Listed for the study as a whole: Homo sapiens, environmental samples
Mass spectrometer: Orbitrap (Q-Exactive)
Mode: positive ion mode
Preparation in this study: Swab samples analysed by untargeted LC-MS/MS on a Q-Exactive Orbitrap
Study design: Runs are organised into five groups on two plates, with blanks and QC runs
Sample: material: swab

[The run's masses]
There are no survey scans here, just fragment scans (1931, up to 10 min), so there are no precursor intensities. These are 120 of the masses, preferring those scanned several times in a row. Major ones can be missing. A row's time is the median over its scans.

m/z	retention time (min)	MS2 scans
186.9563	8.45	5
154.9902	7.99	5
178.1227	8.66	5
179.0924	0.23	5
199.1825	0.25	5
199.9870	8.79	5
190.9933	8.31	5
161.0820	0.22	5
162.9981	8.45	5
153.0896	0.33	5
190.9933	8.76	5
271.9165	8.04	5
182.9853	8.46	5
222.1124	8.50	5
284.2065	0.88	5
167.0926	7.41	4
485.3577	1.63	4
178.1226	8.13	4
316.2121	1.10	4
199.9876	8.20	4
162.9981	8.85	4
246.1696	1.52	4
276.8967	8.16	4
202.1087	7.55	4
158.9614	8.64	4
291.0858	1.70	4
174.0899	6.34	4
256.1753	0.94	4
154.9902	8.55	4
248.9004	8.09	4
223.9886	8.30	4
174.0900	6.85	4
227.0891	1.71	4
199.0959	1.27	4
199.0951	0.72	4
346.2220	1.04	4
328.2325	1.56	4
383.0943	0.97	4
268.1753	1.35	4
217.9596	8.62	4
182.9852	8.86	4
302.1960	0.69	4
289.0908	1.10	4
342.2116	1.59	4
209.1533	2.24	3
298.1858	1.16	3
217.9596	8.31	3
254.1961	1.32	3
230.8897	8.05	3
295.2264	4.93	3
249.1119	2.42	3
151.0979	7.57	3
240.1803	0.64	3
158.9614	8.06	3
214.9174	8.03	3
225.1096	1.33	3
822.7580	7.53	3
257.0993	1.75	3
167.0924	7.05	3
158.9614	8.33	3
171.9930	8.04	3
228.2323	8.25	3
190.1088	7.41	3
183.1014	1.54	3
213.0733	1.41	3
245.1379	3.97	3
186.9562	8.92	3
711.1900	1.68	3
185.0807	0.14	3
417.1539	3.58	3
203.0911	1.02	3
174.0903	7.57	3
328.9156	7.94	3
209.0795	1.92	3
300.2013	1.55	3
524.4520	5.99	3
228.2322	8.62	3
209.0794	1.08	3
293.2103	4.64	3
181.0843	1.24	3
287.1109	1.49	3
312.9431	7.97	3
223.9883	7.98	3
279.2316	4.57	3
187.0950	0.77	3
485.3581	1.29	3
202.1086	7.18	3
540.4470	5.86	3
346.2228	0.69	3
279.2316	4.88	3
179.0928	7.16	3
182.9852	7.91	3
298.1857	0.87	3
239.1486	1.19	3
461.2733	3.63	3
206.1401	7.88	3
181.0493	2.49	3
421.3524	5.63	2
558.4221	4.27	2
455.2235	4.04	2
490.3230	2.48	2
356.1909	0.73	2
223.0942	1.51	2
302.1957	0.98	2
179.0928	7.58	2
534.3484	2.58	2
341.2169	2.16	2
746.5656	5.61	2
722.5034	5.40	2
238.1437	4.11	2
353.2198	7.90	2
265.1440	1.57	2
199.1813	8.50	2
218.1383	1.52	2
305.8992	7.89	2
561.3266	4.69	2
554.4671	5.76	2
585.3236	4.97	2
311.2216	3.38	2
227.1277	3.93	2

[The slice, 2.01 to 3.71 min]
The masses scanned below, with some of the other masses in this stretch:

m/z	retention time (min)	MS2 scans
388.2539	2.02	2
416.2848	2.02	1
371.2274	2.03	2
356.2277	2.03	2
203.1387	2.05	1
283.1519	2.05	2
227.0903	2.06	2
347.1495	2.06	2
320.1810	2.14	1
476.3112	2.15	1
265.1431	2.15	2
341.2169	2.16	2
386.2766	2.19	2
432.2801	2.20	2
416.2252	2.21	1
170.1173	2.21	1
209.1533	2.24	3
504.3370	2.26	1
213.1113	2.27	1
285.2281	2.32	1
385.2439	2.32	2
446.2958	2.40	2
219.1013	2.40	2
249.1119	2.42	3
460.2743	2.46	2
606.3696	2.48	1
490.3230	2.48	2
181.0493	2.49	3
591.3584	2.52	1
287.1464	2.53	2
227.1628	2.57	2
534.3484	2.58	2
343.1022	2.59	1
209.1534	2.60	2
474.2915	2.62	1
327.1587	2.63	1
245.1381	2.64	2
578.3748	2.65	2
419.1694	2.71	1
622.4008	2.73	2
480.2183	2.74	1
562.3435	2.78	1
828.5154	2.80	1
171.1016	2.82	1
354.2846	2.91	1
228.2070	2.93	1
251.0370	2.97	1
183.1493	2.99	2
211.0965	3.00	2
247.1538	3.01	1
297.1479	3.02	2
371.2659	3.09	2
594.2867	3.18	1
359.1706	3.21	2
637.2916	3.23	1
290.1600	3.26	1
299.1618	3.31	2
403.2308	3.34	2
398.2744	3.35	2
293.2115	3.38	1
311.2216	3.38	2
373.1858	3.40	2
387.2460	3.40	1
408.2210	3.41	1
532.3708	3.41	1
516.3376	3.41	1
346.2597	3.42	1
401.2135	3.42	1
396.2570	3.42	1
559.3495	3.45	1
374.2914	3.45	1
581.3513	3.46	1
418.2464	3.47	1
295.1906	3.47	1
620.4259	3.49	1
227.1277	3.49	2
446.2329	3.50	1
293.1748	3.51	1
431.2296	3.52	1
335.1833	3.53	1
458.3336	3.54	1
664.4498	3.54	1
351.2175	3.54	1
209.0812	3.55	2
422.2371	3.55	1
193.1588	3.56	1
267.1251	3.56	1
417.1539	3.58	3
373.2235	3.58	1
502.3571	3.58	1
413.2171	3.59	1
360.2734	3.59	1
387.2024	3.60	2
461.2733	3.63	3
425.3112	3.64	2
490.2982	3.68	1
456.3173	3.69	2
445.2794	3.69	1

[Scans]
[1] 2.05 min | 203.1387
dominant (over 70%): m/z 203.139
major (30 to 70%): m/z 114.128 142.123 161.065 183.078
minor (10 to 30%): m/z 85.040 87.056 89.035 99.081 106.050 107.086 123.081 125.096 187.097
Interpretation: Composition C9H19N2O3+; not identified further. Estimated probability 0.99.
Peak assignments:
- 203.139: C9H19N2O3+ (precursor)
- 142.123: C8H16NO+ loss of CH3NO2
- 125.096: C8H13O+ loss of CH6N2O2
- 123.081: C8H11O+
- 114.128: C7H16N+ loss of C2H3NO3
- 107.086: C8H11+
- 106.050: C3H8NO3+ loss of C6H11N
- 99.081: C6H11O+
- 89.035: C2H5N2O2+
- 87.056: C3H7N2O+
- 85.040: C3H5N2O+

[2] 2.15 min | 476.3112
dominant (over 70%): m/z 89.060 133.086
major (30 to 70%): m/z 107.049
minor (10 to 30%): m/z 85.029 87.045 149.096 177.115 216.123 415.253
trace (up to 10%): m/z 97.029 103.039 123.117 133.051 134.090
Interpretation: By mass alone: 133.051 C6H5N4+, 123.117 C9H15+, 107.049 C7H7O+, 103.039 C4H7O3+, 97.029 C5H5O2+, 89.060 C4H9O2+, 85.029 C4H5O2+. Possible markers: 89.060 (polyethylene glycol unit).

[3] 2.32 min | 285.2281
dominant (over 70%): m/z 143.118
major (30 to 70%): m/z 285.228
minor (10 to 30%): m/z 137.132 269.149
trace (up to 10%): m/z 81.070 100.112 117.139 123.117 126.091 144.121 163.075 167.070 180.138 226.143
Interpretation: The ion at 143.118 would be the monomer if this is a proton-bound dimer. By mass alone: 137.132 C10H17+, 100.112 C6H14N+. Tentative formulas, best first: C14H29N4O2+, score 0.17.

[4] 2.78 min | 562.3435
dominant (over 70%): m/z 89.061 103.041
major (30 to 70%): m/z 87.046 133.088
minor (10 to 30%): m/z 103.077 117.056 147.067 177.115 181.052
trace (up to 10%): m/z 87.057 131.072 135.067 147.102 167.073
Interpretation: Ion formula probably C24H52NO13+. This scan alone may not settle the call.

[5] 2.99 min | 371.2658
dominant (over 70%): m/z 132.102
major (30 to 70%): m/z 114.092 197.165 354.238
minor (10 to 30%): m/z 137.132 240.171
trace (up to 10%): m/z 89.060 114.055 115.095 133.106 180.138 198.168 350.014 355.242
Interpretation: C18H35N4O4+; most likely C18H34N4O4 as [M+H]+. No structure assigned. Estimated probability 0.72.
Peak assignments:
- 354.238: C18H32N3O4+ loss of NH3
- 240.171: C12H22N3O2+
- 197.165: C11H21N2O+
- 180.138: C11H18NO+
- 137.132: C10H17+
- 132.102: C6H14NO2+
- 114.092: C6H12NO+
- 114.055: C5H8NO2+

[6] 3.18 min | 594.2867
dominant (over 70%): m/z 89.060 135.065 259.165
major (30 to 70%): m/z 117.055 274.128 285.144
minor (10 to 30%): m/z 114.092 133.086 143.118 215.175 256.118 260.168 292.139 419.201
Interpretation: By mass alone: 143.118 C7H15N2O+, 117.055 C5H9O3+, 114.092 C6H12NO+, 89.060 C4H9O2+. Possible markers: 89.060 (polyethylene glycol unit). Tentative formulas, best first: C25H44N3O13+, score 0.12.

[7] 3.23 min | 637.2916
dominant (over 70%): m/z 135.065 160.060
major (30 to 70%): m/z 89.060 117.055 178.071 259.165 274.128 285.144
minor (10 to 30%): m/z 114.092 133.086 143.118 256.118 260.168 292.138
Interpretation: By mass alone: 143.118 C7H15N2O+, 117.055 C5H9O3+, 114.092 C6H12NO+, 89.060 C4H9O2+. Possible markers: 89.060 (polyethylene glycol unit).

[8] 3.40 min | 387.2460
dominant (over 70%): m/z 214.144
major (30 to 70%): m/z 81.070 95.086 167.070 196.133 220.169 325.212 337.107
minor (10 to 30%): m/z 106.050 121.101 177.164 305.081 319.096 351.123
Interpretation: By mass alone: 121.101 C9H13+, 106.050 C3H8NO3+, 95.086 C7H11+, 81.070 C6H9+.

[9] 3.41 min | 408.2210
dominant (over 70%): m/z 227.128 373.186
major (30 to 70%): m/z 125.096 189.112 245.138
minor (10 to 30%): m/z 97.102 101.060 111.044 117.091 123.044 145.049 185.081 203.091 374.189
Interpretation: Ion formula probably C18H34NO9+.
Peak assignments:
- 373.186: C18H29O8+ loss of H2O + NH3
- 245.138: C12H21O5+
- 227.128: C12H19O4+
- 203.091: C9H15O5+
- 189.112: C9H17O4+
- 185.081: C9H13O4+
- 145.049: C6H9O4+
- 125.096: C8H13O+
- 123.044: C7H7O2+
- 117.091: C6H13O2+
- 111.044: C6H7O2+
- 101.060: C5H9O2+
- 97.102: C7H13+

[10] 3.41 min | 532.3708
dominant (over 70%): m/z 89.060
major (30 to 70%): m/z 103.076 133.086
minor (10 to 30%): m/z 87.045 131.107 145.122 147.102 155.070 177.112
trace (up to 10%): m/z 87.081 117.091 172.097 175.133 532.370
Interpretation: Ion formula probably C24H54NO11+. This scan alone may not settle the call. Estimated probability 0.78.
Peak assignments:
- 532.370: C24H54NO11+ (precursor)
- 177.112: C8H17O4+
- 175.133: C9H19O3+
- 172.097: C8H14NO3+
- 155.070: C8H11O3+
- 147.102: C7H15O3+
- 145.122: C8H17O2+
- 131.107: C7H15O2+
- 117.091: C6H13O2+
- 103.076: C5H11O2+
- 89.060: C4H9O2+
- 87.081: C5H11O+
- 87.045: C4H7O2+

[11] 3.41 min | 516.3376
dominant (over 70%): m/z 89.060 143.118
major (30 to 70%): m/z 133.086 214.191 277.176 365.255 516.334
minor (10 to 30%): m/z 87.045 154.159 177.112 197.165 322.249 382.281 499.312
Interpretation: Losses from the precursor: NH3 to 499.312. By mass alone: 154.159 C10H20N+, 143.118 C7H15N2O+, 89.060 C4H9O2+, 87.045 C4H7O2+. Possible markers: 89.060 (polyethylene glycol unit). Tentative formulas, best first: C24H46N5O7+, score 0.29.

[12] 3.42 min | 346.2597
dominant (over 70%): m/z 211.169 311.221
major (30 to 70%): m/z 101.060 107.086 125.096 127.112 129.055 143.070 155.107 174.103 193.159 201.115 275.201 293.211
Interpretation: C18H36NO5+; most likely C18H32O5 as [M+NH4]+. No structure assigned. Estimated probability 0.87.
Peak assignments:
- 311.221: C18H31O4+ loss of H2O + NH3
- 293.211: C18H29O3+ loss of 2 H2O + NH3
- 275.201: C18H27O2+
- 211.169: C13H23O2+
- 155.107: C9H15O2+
- 143.070: C7H11O3+
- 129.055: C6H9O3+
- 127.112: C8H15O+
- 125.096: C8H13O+
- 107.086: C8H11+
- 101.060: C5H9O2+

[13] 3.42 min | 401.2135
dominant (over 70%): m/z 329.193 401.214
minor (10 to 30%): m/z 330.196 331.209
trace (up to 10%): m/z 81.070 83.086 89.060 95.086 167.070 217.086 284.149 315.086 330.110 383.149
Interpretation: By mass alone: 83.086 C6H11+. Tentative formulas, best first: C24H33O3S+, score 0.12.

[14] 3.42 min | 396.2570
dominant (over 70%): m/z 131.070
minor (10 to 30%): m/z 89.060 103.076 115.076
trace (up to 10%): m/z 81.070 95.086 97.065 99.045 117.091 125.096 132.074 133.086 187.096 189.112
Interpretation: By mass alone: 131.070 C6H11O3+, 115.076 C6H11O2+, 103.076 C5H11O2+, 89.060 C4H9O2+. Tentative formulas, best first: C22H38NO3S+, score 0.49.

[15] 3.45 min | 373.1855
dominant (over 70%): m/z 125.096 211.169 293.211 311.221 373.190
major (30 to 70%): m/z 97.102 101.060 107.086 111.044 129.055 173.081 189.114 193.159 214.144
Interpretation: By mass alone: 129.055 C6H9O3+, 125.096 C8H13O+, 111.044 C6H7O2+, 107.086 C8H11+, 101.060 C5H9O2+, 97.102 C7H13+.

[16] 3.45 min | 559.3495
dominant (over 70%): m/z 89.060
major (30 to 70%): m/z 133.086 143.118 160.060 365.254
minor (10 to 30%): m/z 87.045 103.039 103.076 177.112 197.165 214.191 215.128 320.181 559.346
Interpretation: By mass alone: 143.118 C7H15N2O+, 103.076 C5H11O2+, 103.039 C4H7O3+, 89.060 C4H9O2+, 87.045 C4H7O2+. Possible markers: 89.060 (polyethylene glycol unit).

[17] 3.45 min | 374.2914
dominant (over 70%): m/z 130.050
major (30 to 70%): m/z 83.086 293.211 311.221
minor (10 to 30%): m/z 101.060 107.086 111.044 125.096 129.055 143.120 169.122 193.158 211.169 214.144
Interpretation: Ion formula probably C20H40NO5+. Estimated probability 0.74.
Peak assignments:
- 311.221: C18H31O4+
- 293.211: C18H29O3+
- 214.144: C11H20NO3+
- 211.169: C13H23O2+
- 193.158: C13H21O+
- 169.122: C10H17O2+
- 130.050: C5H8NO3+
- 129.055: C6H9O3+
- 125.096: C8H13O+
- 111.044: C6H7O2+
- 107.086: C8H11+
- 101.060: C5H9O2+
- 83.086: C6H11+

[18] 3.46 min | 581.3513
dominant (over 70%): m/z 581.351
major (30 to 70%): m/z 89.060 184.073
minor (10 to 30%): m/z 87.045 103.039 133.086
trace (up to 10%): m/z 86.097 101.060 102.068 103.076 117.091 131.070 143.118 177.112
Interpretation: By mass alone: 131.070 C6H11O3+, 117.091 C6H13O2+, 103.076 C5H11O2+, 103.039 C4H7O3+, 101.060 C5H9O2+, 89.060 C4H9O2+, 87.045 C4H7O2+, 86.097 C5H12N+. Possible markers: 89.060 (polyethylene glycol unit).

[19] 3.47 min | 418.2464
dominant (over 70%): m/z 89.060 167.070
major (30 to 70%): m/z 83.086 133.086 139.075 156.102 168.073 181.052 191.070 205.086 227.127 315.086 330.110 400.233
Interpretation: By mass alone: 156.102 C8H14NO2+, 89.060 C4H9O2+, 83.086 C6H11+. Possible markers: 89.060 (polyethylene glycol unit).

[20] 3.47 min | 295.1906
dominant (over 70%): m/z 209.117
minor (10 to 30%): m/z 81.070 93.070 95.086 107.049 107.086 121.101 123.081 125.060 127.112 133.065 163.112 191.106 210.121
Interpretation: C17H27O4+; most likely C17H26O4 as [M+H]+. No structure assigned. Estimated probability 0.89.
Peak assignments:
- 209.117: C12H17O3+ loss of C5H10O
- 191.106: C12H15O2+
- 163.112: C11H15O+
- 133.065: C9H9O+
- 127.112: C8H15O+
- 125.060: C7H9O2+
- 123.081: C8H11O+
- 121.101: C9H13+
- 107.086: C8H11+
- 107.049: C7H7O+
- 95.086: C7H11+
- 93.070: C7H9+
- 81.070: C6H9+

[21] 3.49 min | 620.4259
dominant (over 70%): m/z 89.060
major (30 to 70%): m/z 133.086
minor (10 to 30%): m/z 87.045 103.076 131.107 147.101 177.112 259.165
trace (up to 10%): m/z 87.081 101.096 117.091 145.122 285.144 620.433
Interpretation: By mass alone: 131.107 C7H15O2+, 117.091 C6H13O2+, 103.076 C5H11O2+, 101.096 C6H13O+, 89.060 C4H9O2+, 87.081 C5H11O+, 87.045 C4H7O2+. Possible markers: 89.060 (polyethylene glycol unit).

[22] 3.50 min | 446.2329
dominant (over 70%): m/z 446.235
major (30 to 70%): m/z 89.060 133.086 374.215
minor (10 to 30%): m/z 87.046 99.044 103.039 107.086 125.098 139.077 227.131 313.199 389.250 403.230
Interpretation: By mass alone: 107.086 C8H11+, 103.039 C4H7O3+, 99.044 C5H7O2+, 89.060 C4H9O2+. Possible markers: 89.060 (polyethylene glycol unit).

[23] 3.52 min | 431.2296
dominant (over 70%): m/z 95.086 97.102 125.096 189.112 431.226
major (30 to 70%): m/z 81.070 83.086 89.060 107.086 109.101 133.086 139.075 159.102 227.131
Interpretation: Ion formula probably C21H35O9+. This scan alone may not settle the call. Estimated probability 0.57.
Peak assignments:
- 431.226: C21H35O9+ (precursor)
- 189.112: C9H17O4+
- 159.102: C8H15O3+
- 139.075: C8H11O2+
- 125.096: C8H13O+
- 109.101: C8H13+
- 107.086: C8H11+
- 97.102: C7H13+
- 95.086: C7H11+
- 89.060: C4H9O2+
- 83.086: C6H11+
- 81.070: C6H9+

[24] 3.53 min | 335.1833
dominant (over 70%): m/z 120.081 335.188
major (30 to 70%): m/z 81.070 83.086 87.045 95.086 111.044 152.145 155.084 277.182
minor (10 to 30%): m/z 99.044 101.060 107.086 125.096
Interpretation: By mass alone: 125.096 C8H13O+, 120.081 C8H10N+, 111.044 C6H7O2+, 107.086 C8H11+, 101.060 C5H9O2+, 99.044 C5H7O2+, 95.086 C7H11+, 87.045 C4H7O2+, 83.086 C6H11+, 81.070 C6H9+. Possible markers: 120.081 (phenylalanine immonium).

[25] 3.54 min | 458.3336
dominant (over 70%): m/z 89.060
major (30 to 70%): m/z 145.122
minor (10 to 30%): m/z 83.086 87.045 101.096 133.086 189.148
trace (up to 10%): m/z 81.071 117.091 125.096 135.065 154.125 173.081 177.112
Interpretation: Ion formula probably C21H48NO9+. Estimated probability 0.68.
Peak assignments:
- 189.148: C10H21O3+
- 177.112: C8H17O4+
- 173.081: C8H13O4+
- 145.122: C8H17O2+
- 135.065: C5H11O4+
- 125.096: C8H13O+
- 117.091: C6H13O2+
- 101.096: C6H13O+
- 89.060: C4H9O2+
- 87.045: C4H7O2+
- 83.086: C6H11+
- 81.071: C6H9+

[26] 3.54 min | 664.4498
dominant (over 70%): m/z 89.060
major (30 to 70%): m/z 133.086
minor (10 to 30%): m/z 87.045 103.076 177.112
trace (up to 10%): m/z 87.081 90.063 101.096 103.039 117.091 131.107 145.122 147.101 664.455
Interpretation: C30H66NO14+; most likely C30H62O14 as [M+NH4]+. No structure assigned. This scan alone may not settle the call. Estimated probability 0.88.
Peak assignments:
- 664.455: C30H66NO14+ (precursor)
- 177.112: C8H17O4+
- 147.101: C7H15O3+
- 145.122: C8H17O2+
- 131.107: C7H15O2+
- 117.091: C6H13O2+
- 103.076: C5H11O2+
- 103.039: C4H7O3+
- 101.096: C6H13O+
- 89.060: C4H9O2+
- 87.081: C5H11O+
- 87.045: C4H7O2+
Possible structures for C30H62O14 [M+NH4]+ (probability):
- CCCCOCCOCCOCCOCCOCCOCCOCCOCCOCCOCCOCCOCCOCCO (in silico) 0.15
- CC(C)COCCOCCOCCOCCOCCOCCOCCOCCOCCOCCOCCOCCOCCO 0.04
- other 0.81

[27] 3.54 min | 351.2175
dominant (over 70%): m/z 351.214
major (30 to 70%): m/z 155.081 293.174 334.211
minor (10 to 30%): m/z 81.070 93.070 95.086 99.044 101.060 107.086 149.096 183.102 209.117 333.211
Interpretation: By mass alone: 149.096 C10H13O+, 107.086 C8H11+, 101.060 C5H9O2+, 99.044 C5H7O2+, 95.086 C7H11+, 93.070 C7H9+, 81.070 C6H9+.

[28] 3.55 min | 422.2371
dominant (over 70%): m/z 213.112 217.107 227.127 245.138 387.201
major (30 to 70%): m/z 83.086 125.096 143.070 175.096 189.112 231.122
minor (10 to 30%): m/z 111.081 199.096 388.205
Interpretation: Ion formula probably C19H36NO9+.
Peak assignments:
- 387.201: C19H31O8+ loss of H2O + NH3
- 245.138: C12H21O5+
- 231.122: C11H19O5+
- 227.127: C12H19O4+
- 217.107: C10H17O5+
- 213.112: C11H17O4+
- 199.096: C10H15O4+
- 189.112: C9H17O4+
- 175.096: C8H15O4+
- 143.070: C7H11O3+
- 125.096: C8H13O+
- 111.081: C7H11O+
- 83.086: C6H11+

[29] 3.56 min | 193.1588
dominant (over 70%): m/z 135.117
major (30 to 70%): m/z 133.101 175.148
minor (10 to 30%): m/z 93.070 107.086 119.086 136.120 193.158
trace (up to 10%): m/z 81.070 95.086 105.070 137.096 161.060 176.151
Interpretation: C13H21O+; most likely C13H20O as [M+H]+. No structure assigned. Estimated probability 0.80.
Peak assignments:
- 193.158: C13H21O+ (precursor)
- 175.148: C13H19+ loss of H2O
- 137.096: C9H13O+ loss of C4H8
- 135.117: C10H15+ loss of C3H6O
- 119.086: C9H11+ loss of C4H10O
- 107.086: C8H11+ loss of C5H10O
- 105.070: C8H9+ loss of C5H12O
- 95.086: C7H11+ loss of C6H10O
- 93.070: C7H9+
- 81.070: C6H9+
Possible structures for C13H20O [M+H]+ (probability):
- Ionone, CC(=O)C=CC1C(C)=CCCC1(C)C 0.10
- 1-(3-methyl-6-prop-1-en-2-ylcyclohex-2-en-1-yl)propan-2-one, C=C(C)C1CCC(C)=CC1CC(C)=O 0.05
- pseudoionone, CC(=O)C=CC=C(C)CCC=C(C)C 0.04
- other 0.81

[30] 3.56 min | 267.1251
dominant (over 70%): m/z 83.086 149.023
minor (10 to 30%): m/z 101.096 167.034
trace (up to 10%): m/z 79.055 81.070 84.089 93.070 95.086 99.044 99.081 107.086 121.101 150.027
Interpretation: By mass alone: 101.096 C6H13O+, 99.081 C6H11O+, 95.086 C7H11+, 83.086 C6H11+, 81.070 C6H9+, 79.055 C6H7+.

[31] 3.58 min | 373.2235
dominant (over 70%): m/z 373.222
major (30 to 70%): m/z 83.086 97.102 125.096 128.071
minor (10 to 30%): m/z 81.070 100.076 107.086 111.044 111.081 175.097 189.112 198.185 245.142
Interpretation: Ion formula probably C19H33O7+. This scan alone may not settle the call. Estimated probability 0.62.
Peak assignments:
- 373.222: C19H33O7+ (precursor)
- 189.112: C9H17O4+
- 175.097: C8H15O4+
- 125.096: C8H13O+
- 111.081: C7H11O+
- 111.044: C6H7O2+
- 107.086: C8H11+
- 97.102: C7H13+
- 83.086: C6H11+
- 81.070: C6H9+

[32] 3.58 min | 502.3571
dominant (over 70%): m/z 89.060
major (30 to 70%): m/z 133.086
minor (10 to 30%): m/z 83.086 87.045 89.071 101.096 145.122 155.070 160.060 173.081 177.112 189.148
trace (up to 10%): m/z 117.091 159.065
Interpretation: By mass alone: 155.070 C8H11O3+, 145.122 C8H17O2+, 117.091 C6H13O2+, 101.096 C6H13O+, 89.071 C3H9N2O+, 89.060 C4H9O2+, 87.045 C4H7O2+, 83.086 C6H11+. Possible markers: 89.060 (polyethylene glycol unit).

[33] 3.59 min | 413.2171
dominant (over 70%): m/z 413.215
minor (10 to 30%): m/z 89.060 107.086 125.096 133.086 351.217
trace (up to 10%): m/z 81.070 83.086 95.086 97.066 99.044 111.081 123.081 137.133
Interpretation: Ion formula probably C21H33O8+. This ion alone may not settle the call. Estimated probability 0.84.
Peak assignments:
- 413.215: C21H33O8+ (precursor)
- 351.217: C20H31O5+ loss of CH2O3
- 137.133: C10H17+
- 125.096: C8H13O+
- 123.081: C8H11O+
- 111.081: C7H11O+
- 107.086: C8H11+
- 99.044: C5H7O2+
- 95.086: C7H11+
- 89.060: C4H9O2+
- 83.086: C6H11+
- 81.070: C6H9+

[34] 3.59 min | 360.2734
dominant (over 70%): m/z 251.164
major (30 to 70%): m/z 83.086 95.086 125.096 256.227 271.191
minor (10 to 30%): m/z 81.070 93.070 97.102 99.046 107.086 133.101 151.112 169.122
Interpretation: By mass alone: 151.112 C10H15O+, 125.096 C8H13O+, 107.086 C8H11+, 97.102 C7H13+, 95.086 C7H11+, 93.070 C7H9+, 83.086 C6H11+, 81.070 C6H9+. Tentative formulas, best first: C19H38NO5+, score 0.50.

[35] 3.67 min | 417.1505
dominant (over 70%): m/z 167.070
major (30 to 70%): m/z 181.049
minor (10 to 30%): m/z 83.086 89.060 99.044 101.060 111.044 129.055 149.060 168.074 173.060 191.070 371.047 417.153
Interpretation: Tentative formulas, best first: C17H25N2O10+, score 0.68. If right, neutral C17H24N2O10, [M+H]+. Under C17H25N2O10+: assigned product ions: 191.070 C11H11O3+, 181.049 C9H9O4+, 173.060 C11H9O2+, 167.070 C9H11O3+, 149.060 C9H9O2+, 129.055 C6H9O3+, 111.044 C6H7O2+, 101.060 C5H9O2+, 99.044 C5H7O2+, 89.060 C4H9O2+, 83.086 C6H11+.

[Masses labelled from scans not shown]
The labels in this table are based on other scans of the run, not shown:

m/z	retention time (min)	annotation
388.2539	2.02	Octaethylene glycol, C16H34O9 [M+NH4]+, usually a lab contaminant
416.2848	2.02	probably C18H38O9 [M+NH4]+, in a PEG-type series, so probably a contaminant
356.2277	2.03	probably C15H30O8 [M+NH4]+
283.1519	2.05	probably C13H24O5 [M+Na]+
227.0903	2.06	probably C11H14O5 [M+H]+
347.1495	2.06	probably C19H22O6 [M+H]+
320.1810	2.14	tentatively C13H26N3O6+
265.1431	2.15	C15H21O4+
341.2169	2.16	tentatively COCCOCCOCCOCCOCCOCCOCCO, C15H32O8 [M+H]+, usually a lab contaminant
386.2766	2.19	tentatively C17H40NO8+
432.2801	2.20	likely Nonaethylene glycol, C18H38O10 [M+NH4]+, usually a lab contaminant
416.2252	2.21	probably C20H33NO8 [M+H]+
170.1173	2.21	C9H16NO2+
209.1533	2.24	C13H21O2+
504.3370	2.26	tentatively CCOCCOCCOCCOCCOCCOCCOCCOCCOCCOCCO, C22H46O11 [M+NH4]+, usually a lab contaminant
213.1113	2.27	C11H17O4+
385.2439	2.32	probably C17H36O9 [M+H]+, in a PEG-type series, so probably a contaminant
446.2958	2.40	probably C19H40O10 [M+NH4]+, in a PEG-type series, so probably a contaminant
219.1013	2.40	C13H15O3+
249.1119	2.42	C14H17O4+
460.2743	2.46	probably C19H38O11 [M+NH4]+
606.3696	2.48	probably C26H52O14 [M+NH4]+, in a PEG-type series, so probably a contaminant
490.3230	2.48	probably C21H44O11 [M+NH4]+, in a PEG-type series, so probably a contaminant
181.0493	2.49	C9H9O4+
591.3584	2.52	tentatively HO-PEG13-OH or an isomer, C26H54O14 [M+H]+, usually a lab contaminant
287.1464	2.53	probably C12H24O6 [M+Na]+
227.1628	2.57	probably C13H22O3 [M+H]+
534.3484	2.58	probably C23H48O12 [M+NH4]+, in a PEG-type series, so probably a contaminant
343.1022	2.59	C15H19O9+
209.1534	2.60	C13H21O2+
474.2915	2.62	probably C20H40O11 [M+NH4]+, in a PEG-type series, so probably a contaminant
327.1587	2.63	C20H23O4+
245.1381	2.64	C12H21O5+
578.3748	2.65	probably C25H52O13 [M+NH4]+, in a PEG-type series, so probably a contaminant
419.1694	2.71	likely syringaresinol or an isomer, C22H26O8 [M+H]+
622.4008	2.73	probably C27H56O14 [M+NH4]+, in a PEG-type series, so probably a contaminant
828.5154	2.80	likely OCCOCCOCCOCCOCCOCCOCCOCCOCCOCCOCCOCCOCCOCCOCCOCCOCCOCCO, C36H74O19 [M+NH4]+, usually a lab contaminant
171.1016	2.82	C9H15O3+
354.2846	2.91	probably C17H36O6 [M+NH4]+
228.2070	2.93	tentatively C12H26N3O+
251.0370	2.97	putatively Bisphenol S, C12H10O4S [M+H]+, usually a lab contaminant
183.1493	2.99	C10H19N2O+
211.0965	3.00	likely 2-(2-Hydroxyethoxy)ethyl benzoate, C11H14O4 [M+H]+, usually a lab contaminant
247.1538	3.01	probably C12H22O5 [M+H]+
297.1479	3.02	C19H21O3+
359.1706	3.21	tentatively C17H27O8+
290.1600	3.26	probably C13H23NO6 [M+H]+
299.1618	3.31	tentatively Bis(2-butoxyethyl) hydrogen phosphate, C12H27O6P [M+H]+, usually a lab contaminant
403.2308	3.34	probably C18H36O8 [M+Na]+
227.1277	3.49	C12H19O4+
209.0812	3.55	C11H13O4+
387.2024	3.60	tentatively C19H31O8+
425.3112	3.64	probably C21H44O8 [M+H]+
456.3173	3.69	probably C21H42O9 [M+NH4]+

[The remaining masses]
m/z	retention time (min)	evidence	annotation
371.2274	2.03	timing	probably [M+H]+ of the molecule that gives 388.2539 (Octaethylene glycol), usually a lab contaminant
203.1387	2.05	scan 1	C9H19N2O3+
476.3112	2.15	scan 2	no label
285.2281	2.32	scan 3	no label
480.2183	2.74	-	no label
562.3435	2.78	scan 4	tentatively C24H52NO13+, in a PEG-type series, so probably a contaminant
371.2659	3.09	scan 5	probably C18H34N4O4 [M+H]+
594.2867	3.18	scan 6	no label
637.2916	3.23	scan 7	no label
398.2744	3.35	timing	probably [M+NH4]+ of the molecule that gives 403.2308 (C18H36O8)
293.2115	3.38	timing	probably [M+H-2H2O]+ of the molecule that gives 346.2597 (C18H32O5)
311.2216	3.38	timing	probably [M+H-H2O]+ of the molecule that gives 346.2597 (C18H32O5)
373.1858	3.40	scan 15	no label
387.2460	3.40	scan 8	no label
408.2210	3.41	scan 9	tentatively C18H34NO9+
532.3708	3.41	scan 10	tentatively C24H54NO11+
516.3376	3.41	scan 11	no label
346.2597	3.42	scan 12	probably C18H32O5 [M+NH4]+
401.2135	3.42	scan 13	no label
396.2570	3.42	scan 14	no label
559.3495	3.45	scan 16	no label
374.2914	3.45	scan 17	tentatively C20H40NO5+
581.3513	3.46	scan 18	no label
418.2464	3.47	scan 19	no label
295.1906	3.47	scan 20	probably C17H26O4 [M+H]+
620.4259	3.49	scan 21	no label
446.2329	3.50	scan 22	no label
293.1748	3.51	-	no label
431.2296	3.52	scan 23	tentatively C21H35O9+
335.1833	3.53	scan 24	no label
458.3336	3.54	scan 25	tentatively C21H48NO9+
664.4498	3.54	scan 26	probably C30H62O14 [M+NH4]+
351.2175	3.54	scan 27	no label
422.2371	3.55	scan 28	tentatively C19H36NO9+
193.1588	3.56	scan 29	probably C13H20O [M+H]+
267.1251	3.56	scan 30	no label
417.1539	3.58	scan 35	no label
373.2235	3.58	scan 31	tentatively C19H33O7+
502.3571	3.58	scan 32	no label
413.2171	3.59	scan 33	tentatively C21H33O8+
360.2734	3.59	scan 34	no label
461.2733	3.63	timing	probably [M+Na]+ of the molecule that gives 456.3173 (C21H42O9)
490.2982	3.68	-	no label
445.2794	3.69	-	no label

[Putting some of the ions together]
- At 2.02 min, 2 masses probably come from one molecule, Octaethylene glycol (C16H34O9), usually a lab contaminant: 388.2539 [M+NH4]+ and 371.2274 [M+H]+.
- At 3.34 min, 2 masses probably come from one molecule, C18H36O8: 403.2308 [M+Na]+ and 398.2744 [M+NH4]+.
- At 3.42 min, 3 masses probably come from one molecule, C18H32O5: 346.2597 [M+NH4]+, 311.2216 [M+H-H2O]+ and 293.2115 [M+H-2H2O]+.
- At 3.69 min, 2 masses probably come from one molecule, C21H42O9: 456.3173 [M+NH4]+ and 461.2733 [M+Na]+.